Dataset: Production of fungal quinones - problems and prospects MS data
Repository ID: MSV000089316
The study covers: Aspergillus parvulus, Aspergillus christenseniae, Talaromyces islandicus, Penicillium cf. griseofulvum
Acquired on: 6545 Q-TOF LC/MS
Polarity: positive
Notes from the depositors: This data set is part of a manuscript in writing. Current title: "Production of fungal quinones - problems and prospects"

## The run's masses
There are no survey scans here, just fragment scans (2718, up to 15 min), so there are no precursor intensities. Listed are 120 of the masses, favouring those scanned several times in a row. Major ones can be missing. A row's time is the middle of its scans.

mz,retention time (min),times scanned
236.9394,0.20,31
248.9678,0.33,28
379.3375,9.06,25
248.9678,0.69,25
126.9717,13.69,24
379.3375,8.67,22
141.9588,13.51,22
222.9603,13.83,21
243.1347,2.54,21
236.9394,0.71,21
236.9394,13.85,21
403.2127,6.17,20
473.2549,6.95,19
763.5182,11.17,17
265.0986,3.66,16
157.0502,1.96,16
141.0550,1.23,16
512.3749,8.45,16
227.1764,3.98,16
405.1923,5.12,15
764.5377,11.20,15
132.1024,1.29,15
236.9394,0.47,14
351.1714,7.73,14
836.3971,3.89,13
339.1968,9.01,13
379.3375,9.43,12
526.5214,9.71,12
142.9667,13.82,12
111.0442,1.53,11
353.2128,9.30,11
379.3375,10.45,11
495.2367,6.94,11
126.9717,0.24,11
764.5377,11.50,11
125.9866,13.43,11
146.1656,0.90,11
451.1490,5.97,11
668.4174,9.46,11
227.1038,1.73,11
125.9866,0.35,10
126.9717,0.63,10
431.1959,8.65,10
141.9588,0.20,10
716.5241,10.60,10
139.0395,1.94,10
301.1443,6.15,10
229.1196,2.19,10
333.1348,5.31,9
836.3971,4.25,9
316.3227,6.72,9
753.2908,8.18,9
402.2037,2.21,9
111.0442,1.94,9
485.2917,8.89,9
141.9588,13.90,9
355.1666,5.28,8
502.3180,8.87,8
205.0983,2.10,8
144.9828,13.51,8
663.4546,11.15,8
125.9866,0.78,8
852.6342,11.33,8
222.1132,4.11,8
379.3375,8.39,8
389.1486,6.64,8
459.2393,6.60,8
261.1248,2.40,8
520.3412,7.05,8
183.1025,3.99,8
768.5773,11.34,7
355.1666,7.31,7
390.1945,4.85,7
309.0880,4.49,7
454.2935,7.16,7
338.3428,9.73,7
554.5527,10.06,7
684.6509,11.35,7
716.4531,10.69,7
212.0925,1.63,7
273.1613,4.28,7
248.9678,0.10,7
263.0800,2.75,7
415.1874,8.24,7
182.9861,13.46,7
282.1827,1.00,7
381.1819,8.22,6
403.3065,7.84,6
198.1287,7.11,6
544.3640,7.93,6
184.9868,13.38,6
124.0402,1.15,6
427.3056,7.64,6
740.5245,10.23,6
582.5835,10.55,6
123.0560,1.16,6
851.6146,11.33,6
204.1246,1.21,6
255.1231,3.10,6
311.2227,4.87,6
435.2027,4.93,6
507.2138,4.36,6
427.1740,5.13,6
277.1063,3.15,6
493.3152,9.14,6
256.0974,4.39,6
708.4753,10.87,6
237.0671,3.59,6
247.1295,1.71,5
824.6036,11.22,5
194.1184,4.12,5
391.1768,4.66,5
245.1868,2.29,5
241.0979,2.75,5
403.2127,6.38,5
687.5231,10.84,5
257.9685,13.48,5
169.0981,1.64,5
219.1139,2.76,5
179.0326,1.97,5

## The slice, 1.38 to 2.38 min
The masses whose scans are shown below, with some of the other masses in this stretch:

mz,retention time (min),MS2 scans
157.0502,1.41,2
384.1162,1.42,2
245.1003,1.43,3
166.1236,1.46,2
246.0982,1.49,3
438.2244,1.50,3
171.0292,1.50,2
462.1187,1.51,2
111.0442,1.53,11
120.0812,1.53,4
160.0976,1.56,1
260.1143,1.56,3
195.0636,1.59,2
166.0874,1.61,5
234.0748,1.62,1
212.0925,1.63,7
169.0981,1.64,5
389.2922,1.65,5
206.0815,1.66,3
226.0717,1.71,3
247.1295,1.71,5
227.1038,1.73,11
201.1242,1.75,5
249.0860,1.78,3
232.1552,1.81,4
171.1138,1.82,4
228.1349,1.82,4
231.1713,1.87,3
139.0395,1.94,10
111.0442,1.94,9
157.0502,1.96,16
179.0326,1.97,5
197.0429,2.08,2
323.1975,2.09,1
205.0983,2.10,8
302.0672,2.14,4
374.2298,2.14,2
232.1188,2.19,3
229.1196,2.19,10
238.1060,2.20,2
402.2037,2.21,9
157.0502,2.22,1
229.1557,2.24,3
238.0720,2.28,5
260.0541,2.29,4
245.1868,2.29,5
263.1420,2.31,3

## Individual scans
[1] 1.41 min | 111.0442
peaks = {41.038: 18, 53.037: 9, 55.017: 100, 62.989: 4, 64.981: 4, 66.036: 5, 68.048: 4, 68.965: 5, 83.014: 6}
C6H7O2+; most likely C6H6O2 as [M+H]+. No structure assigned. A better scan would help confirm this. Confidence 0.78.
Chance of each structure for C6H6O2 [M+H]+:
- 33% 2-Acetylfuran, CC(=O)c1ccco1
- 9% 5-ethenylfuran-3-ol, C=Cc1cc(O)co1
- 58% other

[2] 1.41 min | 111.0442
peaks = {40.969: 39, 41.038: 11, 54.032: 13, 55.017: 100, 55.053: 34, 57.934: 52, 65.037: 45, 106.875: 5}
Neutral losses: CH2O2 to 65.037. Peaks explained: 55.053 C4H7+, 55.017 C3H3O+. C6H7O2+; most likely C6H6O2 as [M+H]+. No structure assigned.

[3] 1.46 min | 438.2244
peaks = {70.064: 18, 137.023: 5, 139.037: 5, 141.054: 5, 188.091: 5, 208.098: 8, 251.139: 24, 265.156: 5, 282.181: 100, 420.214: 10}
By mass alone: 70.064 C4H8N+. Ranked ion formulas (unconfirmed): C21H32N3O7+, score 0.37.

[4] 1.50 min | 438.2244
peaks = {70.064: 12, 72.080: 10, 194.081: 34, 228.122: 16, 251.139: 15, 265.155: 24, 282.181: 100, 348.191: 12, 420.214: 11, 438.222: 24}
By mass alone: 72.080 C4H10N+, 70.064 C4H8N+. Ranked ion formulas (unconfirmed): C21H32N3O7+, score 0.40.

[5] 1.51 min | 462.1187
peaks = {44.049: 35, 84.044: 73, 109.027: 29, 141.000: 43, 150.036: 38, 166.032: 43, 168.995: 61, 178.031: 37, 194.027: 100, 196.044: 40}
By mass alone: 84.044 C4H6NO+, 44.049 C2H6N+. Ranked ion formulas (unconfirmed): C17H24N3O10S+, score 0.37.

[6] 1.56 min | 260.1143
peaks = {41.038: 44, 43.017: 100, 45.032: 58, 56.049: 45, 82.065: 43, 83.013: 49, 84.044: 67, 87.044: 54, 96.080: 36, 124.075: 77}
Composition C11H18NO6+; not identified further. A better scan would help confirm this. Confidence 0.90.

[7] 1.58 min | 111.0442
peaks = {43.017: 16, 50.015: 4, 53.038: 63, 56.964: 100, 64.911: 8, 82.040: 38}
Assigned product ions: 53.038 C4H5+, 43.017 C2H3O+. C6H7O2+; most likely C6H6O2 as [M+H]+. No structure assigned. Confidence 0.82.
Chance of each structure for C6H6O2 [M+H]+:
- 46% 5-Methylfurfural, Cc1ccc(C=O)o1
- 10% 4H-pyran-3-carbaldehyde, O=CC1=COC=CC1
- 3% 4H-pyran-4-carbaldehyde, O=CC1C=COC=C1
- 41% other

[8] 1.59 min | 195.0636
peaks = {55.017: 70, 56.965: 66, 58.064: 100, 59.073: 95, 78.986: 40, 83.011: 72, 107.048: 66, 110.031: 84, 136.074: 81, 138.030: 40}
Tentative composition C8H12NaO4+. A better scan would help confirm this. Some main peaks are unassigned, so the spectrum may be mixed.

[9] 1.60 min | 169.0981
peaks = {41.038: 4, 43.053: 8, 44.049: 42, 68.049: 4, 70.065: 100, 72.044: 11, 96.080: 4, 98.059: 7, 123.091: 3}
Assigned product ions: 70.065 C4H8N+, 44.049 C2H6N+. [M+H]+ of C8H12N2O2; best candidate, uncertain: Cyclo(-Ala-Pro), CC1N=C(O)C2CCCN2C1=O. Confidence 0.65. Class: Carboxylic acids and derivatives.
Chance of each structure for C8H12N2O2 [M+H]+:
- 65% Cyclo(-Ala-Pro), CC1N=C(O)C2CCCN2C1=O
- 35% other

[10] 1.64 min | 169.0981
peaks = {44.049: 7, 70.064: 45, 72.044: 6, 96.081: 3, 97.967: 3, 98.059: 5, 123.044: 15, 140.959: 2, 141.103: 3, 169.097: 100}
Peaks explained: 123.044 C7H7O2+, 72.044 C3H6NO+, 70.064 C4H8N+, 44.049 C2H6N+. [M+H]+ of C8H12N2O2; best candidate, uncertain: Cyclo(-Ala-Pro), CC1N=C(O)C2CCCN2C1=O. Confidence 0.64. Class: Carboxylic acids and derivatives.
Chance of each structure for C8H12N2O2 [M+H]+:
- 64% Cyclo(-Ala-Pro), CC1N=C(O)C2CCCN2C1=O
- 36% other

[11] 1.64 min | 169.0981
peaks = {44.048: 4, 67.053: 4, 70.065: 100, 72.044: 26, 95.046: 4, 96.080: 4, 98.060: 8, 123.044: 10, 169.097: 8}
Fragments: 72.044 C3H6NO+, 70.065 C4H8N+. [M+H]+ of C8H12N2O2; best candidate, uncertain: Cyclo(-Ala-Pro), CC1N=C(O)C2CCCN2C1=O. Confidence 0.65. Class: Carboxylic acids and derivatives.
Chance of each structure for C8H12N2O2 [M+H]+:
- 65% Cyclo(-Ala-Pro), CC1N=C(O)C2CCCN2C1=O
- 35% other

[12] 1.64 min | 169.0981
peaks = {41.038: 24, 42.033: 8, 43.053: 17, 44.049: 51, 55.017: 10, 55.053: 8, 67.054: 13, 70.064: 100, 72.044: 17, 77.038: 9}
C8H13N2O2+; most likely C8H12N2O2 as [M+H]+. No structure assigned. A better scan would help confirm this. Confidence 0.91.
Chance of each structure for C8H12N2O2 [M+H]+:
- 23% Hexamethylene diisocyanate, O=C=NCCCCCCN=C=O
- 4% Cyclo(-Ala-Pro), CC1N=C(O)C2CCCN2C1=O
- 73% other

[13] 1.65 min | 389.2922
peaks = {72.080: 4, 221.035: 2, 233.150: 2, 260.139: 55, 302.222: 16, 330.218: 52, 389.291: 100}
Neutral losses: C3H9N to 330.218. Fragment formulas: 330.218 C19H28N3O2+, 302.222 C18H28N3O+, 260.139 C14H18N3O2+. Tentative composition C22H37N4O2+. Confidence 0.79.

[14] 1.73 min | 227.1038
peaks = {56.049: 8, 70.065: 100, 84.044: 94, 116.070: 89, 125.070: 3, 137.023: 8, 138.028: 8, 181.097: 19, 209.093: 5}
Assigned ions: 181.097 C9H13N2O2+, 116.070 C5H10NO2+, 84.044 C4H6NO+, 70.065 C4H8N+. [M+H]+ of PyroGlu-Pro (C10H14N2O4); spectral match. O=C1CCC(C(=O)N2CCCC2C(=O)O)N1

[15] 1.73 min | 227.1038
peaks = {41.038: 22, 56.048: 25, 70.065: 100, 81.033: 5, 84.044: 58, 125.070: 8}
Assigned product ions: 125.070 C6H9N2O+, 84.044 C4H6NO+, 81.033 C5H5O+, 70.065 C4H8N+, 56.048 C3H6N+, 41.038 C3H5+. C10H15N2O4+; most likely C10H14N2O4 as [M+H]+. No structure assigned. Confidence 0.94.
Chance of each structure for C10H14N2O4 [M+H]+:
- 42% Cyclo(Pro-Glu), O=C(O)CCC1NC(=O)C2CCCN2C1=O
- 58% other

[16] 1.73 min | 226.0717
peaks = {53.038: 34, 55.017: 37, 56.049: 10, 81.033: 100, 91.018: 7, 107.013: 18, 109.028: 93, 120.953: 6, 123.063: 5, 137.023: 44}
Assigned product ions: 109.028 C6H5O2+, 81.033 C5H5O+. C10H12NO5+; most likely C10H11NO5 as [M+H]+. No structure assigned. Confidence 0.95.
Chance of each structure for C10H11NO5 [M+H]+:
- 13% 3-[(2,3-dihydroxybenzoyl)amino]propanoic acid, O=C(O)CCNC(=O)c1cccc(O)c1O
- 87% other

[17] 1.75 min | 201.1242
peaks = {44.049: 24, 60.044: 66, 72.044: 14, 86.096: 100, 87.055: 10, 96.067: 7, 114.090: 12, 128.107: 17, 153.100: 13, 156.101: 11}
Fragment formulas: 128.107 C7H14NO+, 86.096 C5H12N+, 60.044 C2H6NO+, 44.049 C2H6N+. Composition C9H17N2O3+; not identified further. May be an in-source fragment. Confidence 1.00.

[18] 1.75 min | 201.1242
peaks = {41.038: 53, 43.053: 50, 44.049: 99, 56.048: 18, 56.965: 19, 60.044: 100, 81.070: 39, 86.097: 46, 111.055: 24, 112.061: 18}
Assigned ions: 60.044 C2H6NO+, 44.049 C2H6N+, 43.053 C3H7+, 41.038 C3H5+. Composition C9H17N2O3+; not identified further. May be an in-source fragment. Confidence 0.99.

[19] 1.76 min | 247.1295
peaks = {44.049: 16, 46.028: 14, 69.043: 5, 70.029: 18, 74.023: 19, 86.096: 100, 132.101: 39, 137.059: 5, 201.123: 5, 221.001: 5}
Assigned ions: 132.101 C6H14NO2+, 86.096 C5H12N+, 74.023 C2H4NO2+, 70.029 C3H4NO+, 46.028 CH4NO+, 44.049 C2H6N+. C10H19N2O5+; most likely C10H18N2O5 as [M+H]+. No structure assigned. Confidence 0.96.
Chance of each structure for C10H18N2O5 [M+H]+:
- 50% beta-Aspartylleucine, CC(C)CC(NC(=O)CC(N)C(=O)O)C(=O)O
- 50% other

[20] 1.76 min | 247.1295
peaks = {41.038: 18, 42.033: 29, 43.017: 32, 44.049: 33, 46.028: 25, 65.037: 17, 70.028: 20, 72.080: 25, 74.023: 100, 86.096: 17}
Assigned ions: 74.023 C2H4NO2+, 44.049 C2H6N+. C10H19N2O5+; most likely C10H18N2O5 as [M+H]+. No structure assigned. Confidence 0.99.

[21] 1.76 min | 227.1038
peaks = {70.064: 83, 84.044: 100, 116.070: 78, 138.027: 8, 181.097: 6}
Assigned ions: 116.070 C5H10NO2+, 84.044 C4H6NO+, 70.064 C4H8N+. Level 2: PyroGlu-Pro | C10H14N2O4 | [M+H]+ | O=C1CCC(C(=O)N2CCCC2C(=O)O)N1

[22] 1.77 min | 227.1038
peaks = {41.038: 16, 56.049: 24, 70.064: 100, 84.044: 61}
C10H15N2O4+; most likely C10H14N2O4 as [M+H]+. No structure assigned. Confidence 0.94.
Chance of each structure for C10H14N2O4 [M+H]+:
- 42% Cyclo(Pro-Glu), O=C(O)CCC1NC(=O)C2CCCN2C1=O
- 58% other

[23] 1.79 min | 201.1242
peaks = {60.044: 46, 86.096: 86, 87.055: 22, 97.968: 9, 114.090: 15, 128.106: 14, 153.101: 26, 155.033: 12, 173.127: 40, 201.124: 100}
Fragments: 173.127 C8H17N2O2+, 153.101 C8H13N2O+, 86.096 C5H12N+, 60.044 C2H6NO+. C9H17N2O3+; most likely C9H16N2O3 as [M+H]+. No structure assigned. Confidence 0.87.

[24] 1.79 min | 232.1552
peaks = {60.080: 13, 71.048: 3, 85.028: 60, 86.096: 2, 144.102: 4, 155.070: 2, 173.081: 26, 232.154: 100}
Fragments: 173.081 C8H13O4+, 85.028 C4H5O2+. Composition C11H22NO4+; not identified further. Confidence 1.00.

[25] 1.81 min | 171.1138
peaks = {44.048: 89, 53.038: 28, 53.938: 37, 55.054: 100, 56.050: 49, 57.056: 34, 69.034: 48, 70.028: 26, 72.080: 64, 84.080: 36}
Fragments: 72.080 C4H10N+, 56.050 C3H6N+, 55.054 C4H7+, 44.048 C2H6N+. C8H15N2O2+; most likely C8H14N2O2 as [M+H]+. No structure assigned. Confidence 0.97. Class: Carboxylic acids and derivatives.
Chance of each structure for C8H14N2O2 [M+H]+:
- 27% 2-methyl-5-propan-2-yl-2,5-dihydropyrazine-3,6-diol, CC1N=C(O)C(C(C)C)N=C1O
- 73% other

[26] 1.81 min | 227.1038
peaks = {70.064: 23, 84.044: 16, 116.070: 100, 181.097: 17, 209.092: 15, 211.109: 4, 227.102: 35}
Losses: CH2O2 (formic acid (or H2O + CO)) to 181.097. Marker ions: 70.064 pyrrolinium (proline/pyrrolidine immonium). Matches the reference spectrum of PyroGlu-Pro. Formula C10H14N2O4, ion [M+H]+, structure C1(C(=O)N2CCCC2C(=O)O)CCC(=O)N1.

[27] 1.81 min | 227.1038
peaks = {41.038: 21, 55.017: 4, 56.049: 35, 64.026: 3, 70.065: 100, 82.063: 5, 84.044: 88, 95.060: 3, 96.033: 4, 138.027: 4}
Assigned ions: 84.044 C4H6NO+, 70.065 C4H8N+, 56.049 C3H6N+, 41.038 C3H5+. C10H15N2O4+; most likely C10H14N2O4 as [M+H]+. No structure assigned. Confidence 0.93. Class: Carboxylic acids and derivatives.
Chance of each structure for C10H14N2O4 [M+H]+:
- 42% Cyclo(Pro-Glu), O=C(O)CCC1NC(=O)C2CCCN2C1=O
- 58% other

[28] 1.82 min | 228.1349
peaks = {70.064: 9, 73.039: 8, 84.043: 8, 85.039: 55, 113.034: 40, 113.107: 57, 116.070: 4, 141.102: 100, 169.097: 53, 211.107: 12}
Assigned product ions: 141.102 C7H13N2O+, 113.107 C6H13N2+, 85.039 C3H5N2O+. C10H18N3O3+; most likely C10H17N3O3 as [M+H]+. No structure assigned. Confidence 0.86.
Chance of each structure for C10H17N3O3 [M+H]+:
- 39% Cordycedipeptide A, CCC(C)C1NC(=O)C(CC(N)=O)NC1=O
- 20% CC(C)CC1NC(=O)C(CC(N)=O)NC1=O
- 41% other

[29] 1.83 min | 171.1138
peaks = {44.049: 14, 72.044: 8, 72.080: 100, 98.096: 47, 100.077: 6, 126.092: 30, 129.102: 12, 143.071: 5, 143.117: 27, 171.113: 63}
Peaks explained: 98.096 C6H12N+, 72.080 C4H10N+. Composition C8H15N2O2+; not identified further. Confidence 1.00.

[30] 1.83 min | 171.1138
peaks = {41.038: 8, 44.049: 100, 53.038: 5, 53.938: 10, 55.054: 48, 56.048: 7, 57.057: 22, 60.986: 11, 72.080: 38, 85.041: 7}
Assigned product ions: 72.080 C4H10N+, 55.054 C4H7+, 44.049 C2H6N+. C8H15N2O2+; most likely C8H14N2O2 as [M+H]+. No structure assigned. Confidence 0.97.
Chance of each structure for C8H14N2O2 [M+H]+:
- 27% 2-methyl-5-propan-2-yl-2,5-dihydropyrazine-3,6-diol, CC1N=C(O)C(C(C)C)N=C1O
- 73% other

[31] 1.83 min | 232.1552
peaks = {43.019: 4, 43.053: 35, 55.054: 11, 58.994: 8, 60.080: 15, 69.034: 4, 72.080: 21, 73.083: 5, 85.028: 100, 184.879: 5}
Fragments: 85.028 C4H5O2+, 43.053 C3H7+. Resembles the [M+H]+ spectrum of CAR 5:0 (m/z 246.1700); the precursor differs by -CH2. That gives C11H21NO4 ([M+H]+). Suggests one CH2 fewer (demethylated form or lower homolog). Treat the relationship as a lead only.

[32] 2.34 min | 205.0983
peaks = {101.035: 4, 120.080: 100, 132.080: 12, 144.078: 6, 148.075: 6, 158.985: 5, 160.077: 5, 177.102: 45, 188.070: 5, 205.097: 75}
Neutral losses: CO to 177.102. Fragments: 188.070 C11H10NO2+, 177.102 C10H13N2O+, 148.075 C9H10NO+, 132.080 C9H10N+, 120.080 C8H10N+, 101.035 C3H5N2O2+. Tentatively O=C1CNC(=O)C(Cc2ccccc2)N1 or a related isomer (C11H12N2O2, [M+H]+). Confidence 0.55.

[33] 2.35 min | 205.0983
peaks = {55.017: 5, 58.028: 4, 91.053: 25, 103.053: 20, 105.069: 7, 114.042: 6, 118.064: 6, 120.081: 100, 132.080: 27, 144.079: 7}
Tentatively O=C1CNC(=O)C(Cc2ccccc2)N1 or a related isomer (C11H12N2O2, [M+H]+). Confidence 0.54.

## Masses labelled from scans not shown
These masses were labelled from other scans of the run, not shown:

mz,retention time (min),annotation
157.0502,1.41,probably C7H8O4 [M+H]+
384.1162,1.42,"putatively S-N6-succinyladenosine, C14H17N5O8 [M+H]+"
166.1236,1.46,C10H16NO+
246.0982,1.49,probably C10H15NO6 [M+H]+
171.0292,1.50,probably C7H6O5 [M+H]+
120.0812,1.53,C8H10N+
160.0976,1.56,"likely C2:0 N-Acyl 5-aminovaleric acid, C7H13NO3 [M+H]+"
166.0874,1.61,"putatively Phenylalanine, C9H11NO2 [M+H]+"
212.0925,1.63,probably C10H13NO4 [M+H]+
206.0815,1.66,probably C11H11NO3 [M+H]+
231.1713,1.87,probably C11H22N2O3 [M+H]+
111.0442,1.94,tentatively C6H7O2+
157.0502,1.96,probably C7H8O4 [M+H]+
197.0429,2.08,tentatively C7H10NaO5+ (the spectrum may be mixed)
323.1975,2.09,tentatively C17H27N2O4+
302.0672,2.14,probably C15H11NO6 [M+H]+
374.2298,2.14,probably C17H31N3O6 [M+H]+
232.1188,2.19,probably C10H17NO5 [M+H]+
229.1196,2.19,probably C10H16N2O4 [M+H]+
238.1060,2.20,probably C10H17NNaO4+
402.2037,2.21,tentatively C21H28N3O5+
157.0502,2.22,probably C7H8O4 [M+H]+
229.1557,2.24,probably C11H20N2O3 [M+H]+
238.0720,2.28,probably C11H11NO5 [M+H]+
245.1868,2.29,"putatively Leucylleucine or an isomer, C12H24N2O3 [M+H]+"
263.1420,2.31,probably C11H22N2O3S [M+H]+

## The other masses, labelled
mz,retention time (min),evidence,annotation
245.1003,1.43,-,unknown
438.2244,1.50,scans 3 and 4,unknown
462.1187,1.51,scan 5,unknown
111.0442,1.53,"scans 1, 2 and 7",probably C6H6O2 [M+H]+
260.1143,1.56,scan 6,probably C11H18NO6+
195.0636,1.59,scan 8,tentatively C8H12NaO4+ (the spectrum may be mixed)
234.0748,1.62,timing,probably [M+Na]+ of the molecule that gives 212.0925 (C10H13NO4)
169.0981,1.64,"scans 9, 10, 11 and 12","tentatively Cyclo(-Ala-Pro), C8H12N2O2 [M+H]+"
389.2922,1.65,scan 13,tentatively C22H37N4O2+
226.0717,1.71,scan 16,probably C10H11NO5 [M+H]+
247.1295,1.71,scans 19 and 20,probably C10H18N2O5 [M+H]+
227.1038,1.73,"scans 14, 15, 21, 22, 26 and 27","putatively PyroGlu-Pro, C10H14N2O4 [M+H]+"
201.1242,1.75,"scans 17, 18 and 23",probably C9H16N2O3 [M+H]+
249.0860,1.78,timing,probably [M+Na]+ of the molecule that gives 227.1038 (putatively PyroGlu-Pro)
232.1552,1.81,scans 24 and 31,probably C11H21NO4 [M+H]+
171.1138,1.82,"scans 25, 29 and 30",probably C8H14N2O2 [M+H]+
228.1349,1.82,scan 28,probably C10H17N3O3 [M+H]+
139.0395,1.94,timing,probably [M+H-H2O]+ of the molecule that gives 157.0502 (C7H8O4)
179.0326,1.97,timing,probably [M+Na]+ of the molecule that gives 157.0502 (C7H8O4)
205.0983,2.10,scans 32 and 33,"tentatively O=C1CNC(=O)C(Cc2ccccc2)N1 or an isomer, C11H12N2O2 [M+H]+"
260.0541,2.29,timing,probably [M+Na]+ of the molecule that gives 238.0720 (C11H11NO5)

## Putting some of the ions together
- At 1.63 min, 2 masses probably come from one molecule, C10H13NO4: 212.0925 [M+H]+ and 234.0748 [M+Na]+.
- At 1.73 min, 2 masses probably come from one molecule, putatively PyroGlu-Pro (C10H14N2O4): 227.1038 [M+H]+ and 249.0860 [M+Na]+.
- At 1.96 min, 3 masses probably come from one molecule, C7H8O4: 157.0502 [M+H]+, 179.0326 [M+Na]+ and 139.0395 [M+H-H2O]+.
- At 2.28 min, 2 masses probably come from one molecule, C11H11NO5: 238.0720 [M+H]+ and 260.0541 [M+Na]+.